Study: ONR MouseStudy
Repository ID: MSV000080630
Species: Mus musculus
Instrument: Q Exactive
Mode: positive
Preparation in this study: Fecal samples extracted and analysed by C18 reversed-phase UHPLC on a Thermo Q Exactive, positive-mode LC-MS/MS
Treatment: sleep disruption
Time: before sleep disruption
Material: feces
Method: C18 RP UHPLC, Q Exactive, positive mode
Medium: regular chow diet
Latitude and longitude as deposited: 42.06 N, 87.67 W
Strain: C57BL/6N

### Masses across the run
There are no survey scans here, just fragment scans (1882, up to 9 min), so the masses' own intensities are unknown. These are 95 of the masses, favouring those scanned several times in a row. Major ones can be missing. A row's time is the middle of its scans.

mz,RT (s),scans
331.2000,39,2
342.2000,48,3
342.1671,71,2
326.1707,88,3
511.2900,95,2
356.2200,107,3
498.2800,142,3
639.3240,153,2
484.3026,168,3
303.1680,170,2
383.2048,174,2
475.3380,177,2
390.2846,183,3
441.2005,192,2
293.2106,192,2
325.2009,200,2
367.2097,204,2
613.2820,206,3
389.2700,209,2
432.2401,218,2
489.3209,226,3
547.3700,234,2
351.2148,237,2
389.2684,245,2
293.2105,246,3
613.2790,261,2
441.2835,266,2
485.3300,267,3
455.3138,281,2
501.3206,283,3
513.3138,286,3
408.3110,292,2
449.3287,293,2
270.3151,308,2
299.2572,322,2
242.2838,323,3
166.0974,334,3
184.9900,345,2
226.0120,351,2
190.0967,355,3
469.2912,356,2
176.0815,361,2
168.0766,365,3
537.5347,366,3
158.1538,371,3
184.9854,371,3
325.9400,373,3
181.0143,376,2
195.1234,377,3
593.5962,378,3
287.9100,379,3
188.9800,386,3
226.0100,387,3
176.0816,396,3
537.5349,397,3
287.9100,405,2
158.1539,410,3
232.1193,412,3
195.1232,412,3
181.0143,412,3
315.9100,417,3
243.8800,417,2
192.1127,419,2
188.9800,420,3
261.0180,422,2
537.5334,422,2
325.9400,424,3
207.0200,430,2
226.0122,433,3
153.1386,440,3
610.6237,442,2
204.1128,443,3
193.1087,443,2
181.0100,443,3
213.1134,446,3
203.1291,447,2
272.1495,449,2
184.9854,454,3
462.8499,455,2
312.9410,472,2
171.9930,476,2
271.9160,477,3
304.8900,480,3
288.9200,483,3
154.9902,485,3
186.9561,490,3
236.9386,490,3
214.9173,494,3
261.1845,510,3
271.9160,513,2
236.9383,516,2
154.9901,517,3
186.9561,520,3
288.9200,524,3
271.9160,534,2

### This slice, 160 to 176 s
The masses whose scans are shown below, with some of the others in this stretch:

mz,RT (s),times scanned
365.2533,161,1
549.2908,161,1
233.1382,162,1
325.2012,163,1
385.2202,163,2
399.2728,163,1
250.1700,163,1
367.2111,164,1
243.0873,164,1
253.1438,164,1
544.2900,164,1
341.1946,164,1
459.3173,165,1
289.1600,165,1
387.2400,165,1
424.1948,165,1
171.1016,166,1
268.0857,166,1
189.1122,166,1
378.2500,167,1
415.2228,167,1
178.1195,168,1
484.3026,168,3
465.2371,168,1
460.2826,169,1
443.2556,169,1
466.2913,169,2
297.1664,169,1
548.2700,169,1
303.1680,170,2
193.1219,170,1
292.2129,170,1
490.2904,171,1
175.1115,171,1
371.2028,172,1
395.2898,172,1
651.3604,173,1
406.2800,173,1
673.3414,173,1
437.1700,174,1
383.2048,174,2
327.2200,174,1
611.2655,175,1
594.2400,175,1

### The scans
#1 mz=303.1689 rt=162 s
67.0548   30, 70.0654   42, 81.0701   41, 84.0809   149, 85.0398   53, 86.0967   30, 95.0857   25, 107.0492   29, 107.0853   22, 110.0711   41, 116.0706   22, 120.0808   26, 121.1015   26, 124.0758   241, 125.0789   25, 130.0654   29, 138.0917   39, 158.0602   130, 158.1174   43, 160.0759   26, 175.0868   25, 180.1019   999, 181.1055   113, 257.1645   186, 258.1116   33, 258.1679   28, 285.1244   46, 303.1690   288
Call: Tentative composition C17H23N2O3+.
Peak formulas, by exact mass:
- 70.0654: C4H8N+
- 81.0701: C6H9+
- 84.0809: C5H10N+
- 85.0398: C3H5N2O+
- 124.0758: C7H10NO+
- 158.0602: C10H8NO+
- 158.1174: C8H16NO2+
- 180.1019: C10H14NO2+
- 257.1645: C16H21N2O+ loss of CH2O2
- 303.1690: precursor

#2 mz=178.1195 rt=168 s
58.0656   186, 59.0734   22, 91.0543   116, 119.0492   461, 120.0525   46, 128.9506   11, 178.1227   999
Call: Likely formula C11H15NO ([M+H]+, ion C11H16NO+).
Peak formulas, by exact mass:
- 58.0656: C3H8N+
- 91.0543: C7H7+ loss of C4H9NO
- 119.0492: C8H7O+ loss of C3H9N
- 178.1227: precursor

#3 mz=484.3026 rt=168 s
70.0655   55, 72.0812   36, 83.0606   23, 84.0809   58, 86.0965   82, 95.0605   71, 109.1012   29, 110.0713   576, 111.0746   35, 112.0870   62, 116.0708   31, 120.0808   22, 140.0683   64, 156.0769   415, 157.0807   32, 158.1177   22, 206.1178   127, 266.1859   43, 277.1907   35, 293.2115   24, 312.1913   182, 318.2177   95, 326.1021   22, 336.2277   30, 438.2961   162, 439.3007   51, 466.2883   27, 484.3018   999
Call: Tentative composition C24H42N3O7+.
Peak formulas, by exact mass:
- 70.0655: C4H8N+
- 72.0812: C4H10N+
- 84.0809: C5H10N+
- 86.0965: C5H12N+
- 95.0605: C5H7N2+
- 109.1012: C8H13+
- 110.0713: C5H8N3+
- 112.0870: C5H10N3+
- 116.0708: C5H10NO2+
- 156.0769: C6H10N3O2+
- 206.1178: C12H16NO2+
- 266.1859: C14H24N3O2+
- 277.1907: C16H25N2O2+
- 293.2115: C18H29O3+
- 312.1913: C15H26N3O4+
- 318.2177: C18H28N3O2+
- 336.2277: C18H30N3O3+
- 438.2961: C23H40N3O5+ loss of CH2O2
- 466.2883: C24H40N3O6+ loss of H2O
- 484.3018: precursor

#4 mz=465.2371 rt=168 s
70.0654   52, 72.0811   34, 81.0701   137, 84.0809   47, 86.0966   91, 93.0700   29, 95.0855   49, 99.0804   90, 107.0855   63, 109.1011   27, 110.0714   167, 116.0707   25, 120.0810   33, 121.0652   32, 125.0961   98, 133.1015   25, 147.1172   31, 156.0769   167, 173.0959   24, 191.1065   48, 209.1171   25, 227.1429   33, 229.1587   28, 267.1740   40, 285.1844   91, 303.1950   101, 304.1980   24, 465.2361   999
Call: Likely formula C25H34N2O5 ([M+Na]+, ion C25H34N2NaO5+). This ion alone may not settle the call.
Peak formulas, by exact mass:
- 70.0654: C4H8N+
- 72.0811: C4H10N+
- 81.0701: C6H9+
- 84.0809: C5H10N+
- 86.0966: C5H12N+
- 93.0700: C7H9+
- 95.0855: C7H11+
- 99.0804: C6H11O+
- 107.0855: C8H11+
- 109.1011: C8H13+
- 116.0707: C5H10NO2+
- 120.0810: C8H10N+
- 121.0652: C8H9O+
- 125.0961: C8H13O+
- 133.1015: C10H13+
- 147.1172: C11H15+
- 173.0959: C12H13O+
- 191.1065: C12H15O2+
- 209.1171: C12H17O3+
- 227.1429: C16H19O+
- 229.1587: C16H21O+
- 465.2361: precursor

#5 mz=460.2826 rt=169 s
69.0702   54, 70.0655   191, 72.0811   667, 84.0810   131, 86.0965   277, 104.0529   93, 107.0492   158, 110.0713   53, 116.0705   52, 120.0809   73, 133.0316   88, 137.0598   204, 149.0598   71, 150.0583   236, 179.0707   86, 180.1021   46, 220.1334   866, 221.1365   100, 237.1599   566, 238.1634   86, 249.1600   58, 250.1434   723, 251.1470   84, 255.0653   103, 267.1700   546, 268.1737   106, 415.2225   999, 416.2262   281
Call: Elutes with scan 4, and together they fit one molecule, C25H34N2O5, as [M+Na]+ there and [M+NH4]+ here. Going by this scan only: Losses from the precursor: C2H7N to 415.2225. Fragments with one fitting formula: 120.0809 C8H10N+, 116.0705 C5H10NO2+, 86.0965 C5H12N+, 84.0810 C5H10N+, 72.0811 C4H10N+, 70.0655 C4H8N+, 69.0702 C5H9+. Often a marker: 86.0965 (leucine or isoleucine immonium), 70.0655 (proline immonium); isomers are possible.

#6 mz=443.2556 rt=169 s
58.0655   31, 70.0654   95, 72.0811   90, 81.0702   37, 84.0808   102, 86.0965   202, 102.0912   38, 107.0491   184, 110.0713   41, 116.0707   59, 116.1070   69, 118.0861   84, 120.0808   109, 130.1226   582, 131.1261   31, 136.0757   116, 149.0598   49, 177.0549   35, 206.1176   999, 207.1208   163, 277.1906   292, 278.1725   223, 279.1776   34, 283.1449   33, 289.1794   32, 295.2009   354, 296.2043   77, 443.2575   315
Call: Comes out with scan 4, and together they fit one molecule, C25H34N2O5, as [M+Na]+ there and [M+H]+ here. The ion is then C25H35N2O5+.
Ranked candidates for C25H34N2O5 [M+H]+:
- O=C(CCc1ccc(O)cc1)NCCCN(CCCCO)C(=O)CCc1ccc(O)cc1 (in silico) 18%
- not listed 82%
Peak formulas, by exact mass:
- 70.0654: C4H8N+
- 72.0811: C4H10N+
- 84.0808: C5H10N+
- 86.0965: C5H12N+
- 107.0491: C7H7O+
- 116.0707: C5H10NO2+
- 116.1070: C6H14NO+
- 118.0861: C5H12NO2+
- 120.0808: C8H10N+
- 130.1226: C7H16NO+
- 136.0757: C8H10NO+
- 149.0598: C9H9O2+
- 206.1176: C12H16NO2+
- 277.1906: C16H25N2O2+
- 295.2009: C16H27N2O3+
- 443.2575: precursor

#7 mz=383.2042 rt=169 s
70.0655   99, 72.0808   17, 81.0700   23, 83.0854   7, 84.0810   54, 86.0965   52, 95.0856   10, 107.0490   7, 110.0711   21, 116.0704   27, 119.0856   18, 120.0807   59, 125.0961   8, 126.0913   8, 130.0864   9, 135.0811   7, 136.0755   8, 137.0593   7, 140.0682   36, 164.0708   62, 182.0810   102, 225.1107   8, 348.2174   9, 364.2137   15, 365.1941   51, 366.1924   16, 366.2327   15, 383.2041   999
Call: Losses from the precursor: H2O to 365.1941. Fragments with one fitting formula: 120.0807 C8H10N+, 119.0856 C9H11+, 116.0704 C5H10NO2+, 95.0856 C7H11+, 86.0965 C5H12N+, 84.0810 C5H10N+, 83.0854 C6H11+, 81.0700 C6H9+, 72.0808 C4H10N+, 70.0655 C4H8N+. Often a marker: 120.0807 (phenylalanine immonium), 86.0965 (leucine or isoleucine immonium), 84.0810 (lysine or pipecolate immonium); isomers are possible.

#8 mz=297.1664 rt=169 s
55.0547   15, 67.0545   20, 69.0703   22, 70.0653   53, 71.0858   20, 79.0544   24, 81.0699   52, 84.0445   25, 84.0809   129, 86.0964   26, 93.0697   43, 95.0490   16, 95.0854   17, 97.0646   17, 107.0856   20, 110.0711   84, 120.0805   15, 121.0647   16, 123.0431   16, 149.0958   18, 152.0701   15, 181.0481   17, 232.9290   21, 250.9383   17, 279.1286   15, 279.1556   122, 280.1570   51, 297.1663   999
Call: Losses from the precursor: H2O to 279.1556. Fragments with one fitting formula: 107.0856 C8H11+, 95.0854 C7H11+, 93.0697 C7H9+, 86.0964 C5H12N+, 84.0809 C5H10N+, 84.0445 C4H6NO+, 81.0699 C6H9+, 79.0544 C6H7+, 71.0858 C5H11+, 70.0653 C4H8N+, 69.0703 C5H9+, 67.0545 C5H7+, 55.0547 C4H7+. Often a marker: 86.0964 (leucine or isoleucine immonium), 84.0809 (lysine or pipecolate immonium), 84.0445 (glutamate or glutamine fragment); isomers are possible.

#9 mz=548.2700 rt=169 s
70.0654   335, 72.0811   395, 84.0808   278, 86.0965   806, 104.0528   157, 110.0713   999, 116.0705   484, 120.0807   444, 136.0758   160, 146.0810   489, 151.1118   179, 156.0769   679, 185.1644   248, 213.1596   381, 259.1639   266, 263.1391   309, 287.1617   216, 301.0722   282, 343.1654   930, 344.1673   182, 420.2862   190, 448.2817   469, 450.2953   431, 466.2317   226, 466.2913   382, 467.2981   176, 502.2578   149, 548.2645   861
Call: Losses from the precursor: H3PO4 to 450.2953. Fragments with one fitting formula: 146.0810 C6H12NO3+, 120.0807 C8H10N+, 116.0705 C5H10NO2+, 86.0965 C5H12N+, 84.0808 C5H10N+, 72.0811 C4H10N+, 70.0654 C4H8N+. Often a marker: 120.0807 (phenylalanine immonium), 84.0808 (lysine or pipecolate immonium), 70.0654 (proline immonium); isomers are possible.

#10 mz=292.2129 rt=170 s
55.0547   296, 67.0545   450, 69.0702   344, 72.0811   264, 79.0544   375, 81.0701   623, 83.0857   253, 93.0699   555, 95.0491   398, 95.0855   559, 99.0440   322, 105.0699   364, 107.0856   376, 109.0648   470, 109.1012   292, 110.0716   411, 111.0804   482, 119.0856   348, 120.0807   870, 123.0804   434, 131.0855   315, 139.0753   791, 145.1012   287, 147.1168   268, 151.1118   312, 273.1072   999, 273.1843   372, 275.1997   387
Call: Ion formula C14H30NO5+; adduct and structure open. A better scan would help confirm this.
Peak formulas, by exact mass:
- 55.0547: C4H7+
- 67.0545: C5H7+
- 69.0702: C5H9+
- 79.0544: C6H7+
- 81.0701: C6H9+
- 83.0857: C6H11+
- 93.0699: C7H9+
- 95.0491: C6H7O+
- 95.0855: C7H11+
- 99.0440: C5H7O2+
- 105.0699: C8H9+
- 107.0856: C8H11+
- 109.0648: C7H9O+
- 109.1012: C8H13+
- 111.0804: C7H11O+
- 119.0856: C9H11+
- 123.0804: C8H11O+
- 131.0855: C10H11+
- 139.0753: C8H11O2+
- 145.1012: C11H13+
- 147.1168: C11H15+
- 151.1118: C10H15O+

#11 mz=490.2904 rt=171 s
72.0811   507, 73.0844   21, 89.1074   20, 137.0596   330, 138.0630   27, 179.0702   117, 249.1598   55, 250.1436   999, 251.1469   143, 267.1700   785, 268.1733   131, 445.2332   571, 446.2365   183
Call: Tentative composition C26H40N3O6+.
Peak formulas, by exact mass:
- 72.0811: C4H10N+
- 137.0596: C8H9O2+
- 179.0702: C10H11O3+
- 249.1598: C14H21N2O2+
- 250.1436: C14H20NO3+
- 267.1700: C14H23N2O3+
- 445.2332: C24H33N2O6+ loss of C2H7N

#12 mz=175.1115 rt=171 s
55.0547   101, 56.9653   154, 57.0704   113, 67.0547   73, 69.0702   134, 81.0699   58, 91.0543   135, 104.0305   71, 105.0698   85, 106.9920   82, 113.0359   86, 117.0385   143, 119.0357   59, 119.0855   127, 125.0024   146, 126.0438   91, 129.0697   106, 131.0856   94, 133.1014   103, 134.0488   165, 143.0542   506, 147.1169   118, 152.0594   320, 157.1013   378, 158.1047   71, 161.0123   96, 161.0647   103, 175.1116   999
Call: Tentative composition C12H15O+. Possibly formed in the source.

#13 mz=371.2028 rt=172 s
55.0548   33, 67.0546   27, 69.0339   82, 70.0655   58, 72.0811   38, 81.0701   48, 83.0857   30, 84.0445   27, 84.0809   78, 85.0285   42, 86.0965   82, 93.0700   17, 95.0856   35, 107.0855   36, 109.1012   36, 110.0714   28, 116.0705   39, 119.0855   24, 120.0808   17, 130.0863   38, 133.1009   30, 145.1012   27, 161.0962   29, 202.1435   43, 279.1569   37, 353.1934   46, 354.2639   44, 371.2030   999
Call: Losses from the precursor: H2O to 353.1934. Fragments with one fitting formula: 145.1012 C11H13+, 133.1009 C10H13+, 120.0808 C8H10N+, 119.0855 C9H11+, 116.0705 C5H10NO2+, 109.1012 C8H13+, 107.0855 C8H11+, 95.0856 C7H11+, 93.0700 C7H9+, 86.0965 C5H12N+, 85.0285 C4H5O2+, 84.0809 C5H10N+, 84.0445 C4H6NO+, 83.0857 C6H11+, 81.0701 C6H9+, 72.0811 C4H10N+, 70.0655 C4H8N+, 67.0546 C5H7+, 55.0548 C4H7+. Often a marker: 120.0808 (phenylalanine immonium), 86.0965 (leucine or isoleucine immonium), 84.0809 (lysine or pipecolate immonium); isomers are possible. Candidate ion formulas, none certain: C14H31N2O9+, score 0.41.

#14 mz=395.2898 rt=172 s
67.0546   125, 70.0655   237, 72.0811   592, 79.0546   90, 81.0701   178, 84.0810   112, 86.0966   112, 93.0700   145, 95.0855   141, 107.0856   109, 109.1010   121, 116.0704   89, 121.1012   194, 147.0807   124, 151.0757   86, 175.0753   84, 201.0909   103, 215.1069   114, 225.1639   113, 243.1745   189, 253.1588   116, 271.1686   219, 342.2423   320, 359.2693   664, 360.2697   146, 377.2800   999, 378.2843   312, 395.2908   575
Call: Likely formula C22H38N2O4 ([M+H]+, ion C22H39N2O4+).
Peak formulas, by exact mass:
- 67.0546: C5H7+
- 70.0655: C4H8N+
- 72.0811: C4H10N+
- 79.0546: C6H7+
- 81.0701: C6H9+
- 84.0810: C5H10N+
- 86.0966: C5H12N+
- 93.0700: C7H9+
- 95.0855: C7H11+
- 107.0856: C8H11+
- 109.1010: C8H13+
- 116.0704: C5H10NO2+
- 147.0807: C10H11O+
- 151.0757: C9H11O2+
- 175.0753: C11H11O2+
- 201.0909: C13H13O2+
- 215.1069: C14H15O2+
- 342.2423: C22H32NO2+ loss of 2 H2O + NH3
- 359.2693: C22H35N2O2+ loss of 2 H2O
- 377.2800: C22H37N2O3+ loss of H2O
- 395.2908: precursor

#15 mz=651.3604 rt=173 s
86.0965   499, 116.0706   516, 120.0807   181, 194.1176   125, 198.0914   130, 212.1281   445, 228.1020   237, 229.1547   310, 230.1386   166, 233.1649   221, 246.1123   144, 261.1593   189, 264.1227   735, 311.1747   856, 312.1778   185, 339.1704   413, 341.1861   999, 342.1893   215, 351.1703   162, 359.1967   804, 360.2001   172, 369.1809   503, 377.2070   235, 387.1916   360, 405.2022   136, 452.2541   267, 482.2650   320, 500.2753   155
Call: Tentative composition C32H51N4O10+.
Peak formulas, by exact mass:
- 86.0965: C5H12N+
- 116.0706: C5H10NO2+
- 120.0807: C8H10N+
- 194.1176: C11H16NO2+
- 198.0914: C13H12NO+
- 212.1281: C11H18NO3+
- 228.1020: C14H14NO2+
- 229.1547: C11H21N2O3+
- 230.1386: C11H20NO4+
- 233.1649: C14H21N2O+
- 246.1123: C14H16NO3+
- 261.1593: C15H21N2O2+
- 264.1227: C14H18NO4+
- 311.1747: C19H23N2O2+
- 339.1704: C20H23N2O3+
- 341.1861: C20H25N2O3+
- 351.1703: C21H23N2O3+
- 359.1967: C20H27N2O4+
- 369.1809: C21H25N2O4+
- 377.2070: C20H29N2O5+
- 387.1916: C21H27N2O5+
- 405.2022: C21H29N2O6+
- 500.2753: C27H38N3O6+

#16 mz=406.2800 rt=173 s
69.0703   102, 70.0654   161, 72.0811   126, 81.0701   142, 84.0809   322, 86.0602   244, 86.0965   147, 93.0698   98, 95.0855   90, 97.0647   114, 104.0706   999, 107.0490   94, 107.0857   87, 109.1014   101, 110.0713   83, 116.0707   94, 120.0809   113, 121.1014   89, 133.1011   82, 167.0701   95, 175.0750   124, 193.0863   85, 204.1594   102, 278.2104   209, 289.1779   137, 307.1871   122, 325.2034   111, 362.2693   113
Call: Tentative composition C20H40NO7+. The call may need more than this one scan.
Peak formulas, by exact mass:
- 69.0703: C5H9+
- 81.0701: C6H9+
- 93.0698: C7H9+
- 95.0855: C7H11+
- 97.0647: C6H9O+
- 107.0490: C7H7O+
- 107.0857: C8H11+
- 109.1014: C8H13+
- 133.1011: C10H13+
- 167.0701: C9H11O3+
- 175.0750: C11H11O2+
- 193.0863: C11H13O3+
- 204.1594: C10H22NO3+
- 278.2104: C17H28NO2+
- 289.1779: C18H25O3+
- 325.2034: C18H29O5+

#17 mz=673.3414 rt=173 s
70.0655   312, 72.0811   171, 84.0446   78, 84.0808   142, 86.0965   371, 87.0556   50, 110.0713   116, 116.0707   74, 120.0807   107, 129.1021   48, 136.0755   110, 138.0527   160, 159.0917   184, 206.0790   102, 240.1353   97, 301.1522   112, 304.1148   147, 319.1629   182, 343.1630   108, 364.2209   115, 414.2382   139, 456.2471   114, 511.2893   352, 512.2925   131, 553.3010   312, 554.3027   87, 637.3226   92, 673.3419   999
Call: Tentative composition C32H50N4NaO10+.
Peak formulas, by exact mass:
- 70.0655: C4H8N+
- 72.0811: C4H10N+
- 84.0446: C4H6NO+
- 84.0808: C5H10N+
- 86.0965: C5H12N+
- 87.0556: C3H7N2O+
- 110.0713: C5H8N3+
- 116.0707: C5H10NO2+
- 120.0807: C8H10N+
- 129.1021: C6H13N2O+
- 136.0755: C8H10NO+
- 138.0527: C5H9NNaO2+
- 159.0917: C10H11N2+
- 206.0790: C9H13NNaO3+
- 511.2893: C26H40N4NaO5+
- 673.3419: precursor

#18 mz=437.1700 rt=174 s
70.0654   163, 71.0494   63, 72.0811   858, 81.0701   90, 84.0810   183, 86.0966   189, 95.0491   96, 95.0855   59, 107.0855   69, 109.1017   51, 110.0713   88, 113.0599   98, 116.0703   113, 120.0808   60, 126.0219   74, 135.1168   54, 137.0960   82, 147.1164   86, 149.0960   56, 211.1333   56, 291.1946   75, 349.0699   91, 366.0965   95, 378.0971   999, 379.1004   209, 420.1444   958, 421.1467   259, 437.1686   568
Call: Tentative composition C24H25N2O6+. A better scan would help confirm this.
Peak formulas, by exact mass:
- 70.0654: C4H8N+
- 71.0494: C4H7O+
- 72.0811: C4H10N+
- 81.0701: C6H9+
- 84.0810: C5H10N+
- 86.0966: C5H12N+
- 95.0491: C6H7O+
- 95.0855: C7H11+
- 107.0855: C8H11+
- 109.1017: C8H13+
- 113.0599: C6H9O2+
- 116.0703: C5H10NO2+
- 120.0808: C8H10N+
- 135.1168: C10H15+
- 137.0960: C9H13O+
- 147.1164: C11H15+
- 149.0960: C10H13O+
- 211.1333: C12H19O3+
- 349.0699: C20H13O6+ loss of C4H12N2
- 366.0965: C20H16NO6+ loss of C4H9N
- 378.0971: C21H16NO6+ loss of C3H9N
- 420.1444: C24H22NO6+ loss of NH3
- 437.1686: precursor

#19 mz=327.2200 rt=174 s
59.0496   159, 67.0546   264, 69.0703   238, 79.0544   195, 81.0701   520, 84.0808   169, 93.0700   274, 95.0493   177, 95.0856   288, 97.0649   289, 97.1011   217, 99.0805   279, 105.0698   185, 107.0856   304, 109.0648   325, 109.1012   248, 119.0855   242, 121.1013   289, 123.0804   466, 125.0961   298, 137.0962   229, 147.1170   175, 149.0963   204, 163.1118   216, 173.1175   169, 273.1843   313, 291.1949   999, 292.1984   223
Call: Fragments with one fitting formula: 147.1170 C11H15+, 119.0855 C9H11+, 109.1012 C8H13+, 107.0856 C8H11+, 105.0698 C8H9+, 97.1011 C7H13+, 95.0856 C7H11+, 93.0700 C7H9+, 84.0808 C5H10N+, 81.0701 C6H9+, 79.0544 C6H7+, 69.0703 C5H9+, 67.0546 C5H7+, 59.0496 C3H7O+. Often a marker: 84.0808 (lysine or pipecolate immonium); isomers are possible.

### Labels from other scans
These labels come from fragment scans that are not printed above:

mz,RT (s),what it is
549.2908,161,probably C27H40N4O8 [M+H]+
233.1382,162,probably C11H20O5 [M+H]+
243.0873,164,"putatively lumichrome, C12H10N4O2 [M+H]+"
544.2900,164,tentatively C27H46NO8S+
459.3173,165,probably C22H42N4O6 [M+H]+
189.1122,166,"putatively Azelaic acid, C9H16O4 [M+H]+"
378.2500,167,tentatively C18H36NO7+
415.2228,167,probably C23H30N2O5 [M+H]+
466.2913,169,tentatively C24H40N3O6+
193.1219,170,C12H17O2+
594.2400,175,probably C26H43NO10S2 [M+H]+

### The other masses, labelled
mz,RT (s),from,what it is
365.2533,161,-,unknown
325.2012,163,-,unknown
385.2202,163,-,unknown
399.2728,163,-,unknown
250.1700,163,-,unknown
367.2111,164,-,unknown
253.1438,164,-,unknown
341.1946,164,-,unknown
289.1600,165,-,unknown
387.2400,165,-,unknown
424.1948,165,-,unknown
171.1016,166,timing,probably [M+H-H2O]+ of the molecule that gives 189.1122 (putatively Azelaic acid)
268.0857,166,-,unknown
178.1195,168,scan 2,probably C11H15NO [M+H]+
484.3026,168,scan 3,tentatively C24H42N3O7+
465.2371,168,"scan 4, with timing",probably [M+Na]+ of the molecule that gives 443.2556 (C25H34N2O5)
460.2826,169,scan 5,unknown
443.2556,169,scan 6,probably C25H34N2O5 [M+H]+
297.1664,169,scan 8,unknown
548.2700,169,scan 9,unknown
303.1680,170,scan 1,tentatively C17H23N2O3+
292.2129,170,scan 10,probably C14H30NO5+
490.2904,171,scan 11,tentatively C26H40N3O6+
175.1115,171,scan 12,tentatively C12H15O+
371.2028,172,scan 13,unknown
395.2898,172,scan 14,probably C22H38N2O4 [M+H]+
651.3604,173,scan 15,tentatively C32H51N4O10+
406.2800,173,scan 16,tentatively C20H40NO7+
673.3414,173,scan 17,tentatively C32H50N4NaO10+
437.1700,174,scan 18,tentatively C24H25N2O6+
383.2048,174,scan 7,unknown
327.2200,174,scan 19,unknown
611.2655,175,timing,probably [M+NH4]+ of the molecule that gives 594.2400 (C26H43NO10S2)

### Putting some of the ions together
- At 166 s, 2 masses probably come from one molecule, putatively Azelaic acid (C9H16O4): 189.1122 [M+H]+ and 171.1016 [M+H-H2O]+.
- At 169 s, 2 masses probably come from one molecule, C25H34N2O5: 443.2556 [M+H]+ and 465.2371 [M+Na]+.
- At 175 s, 2 masses probably come from one molecule, C26H43NO10S2: 594.2400 [M+H]+ and 611.2655 [M+NH4]+.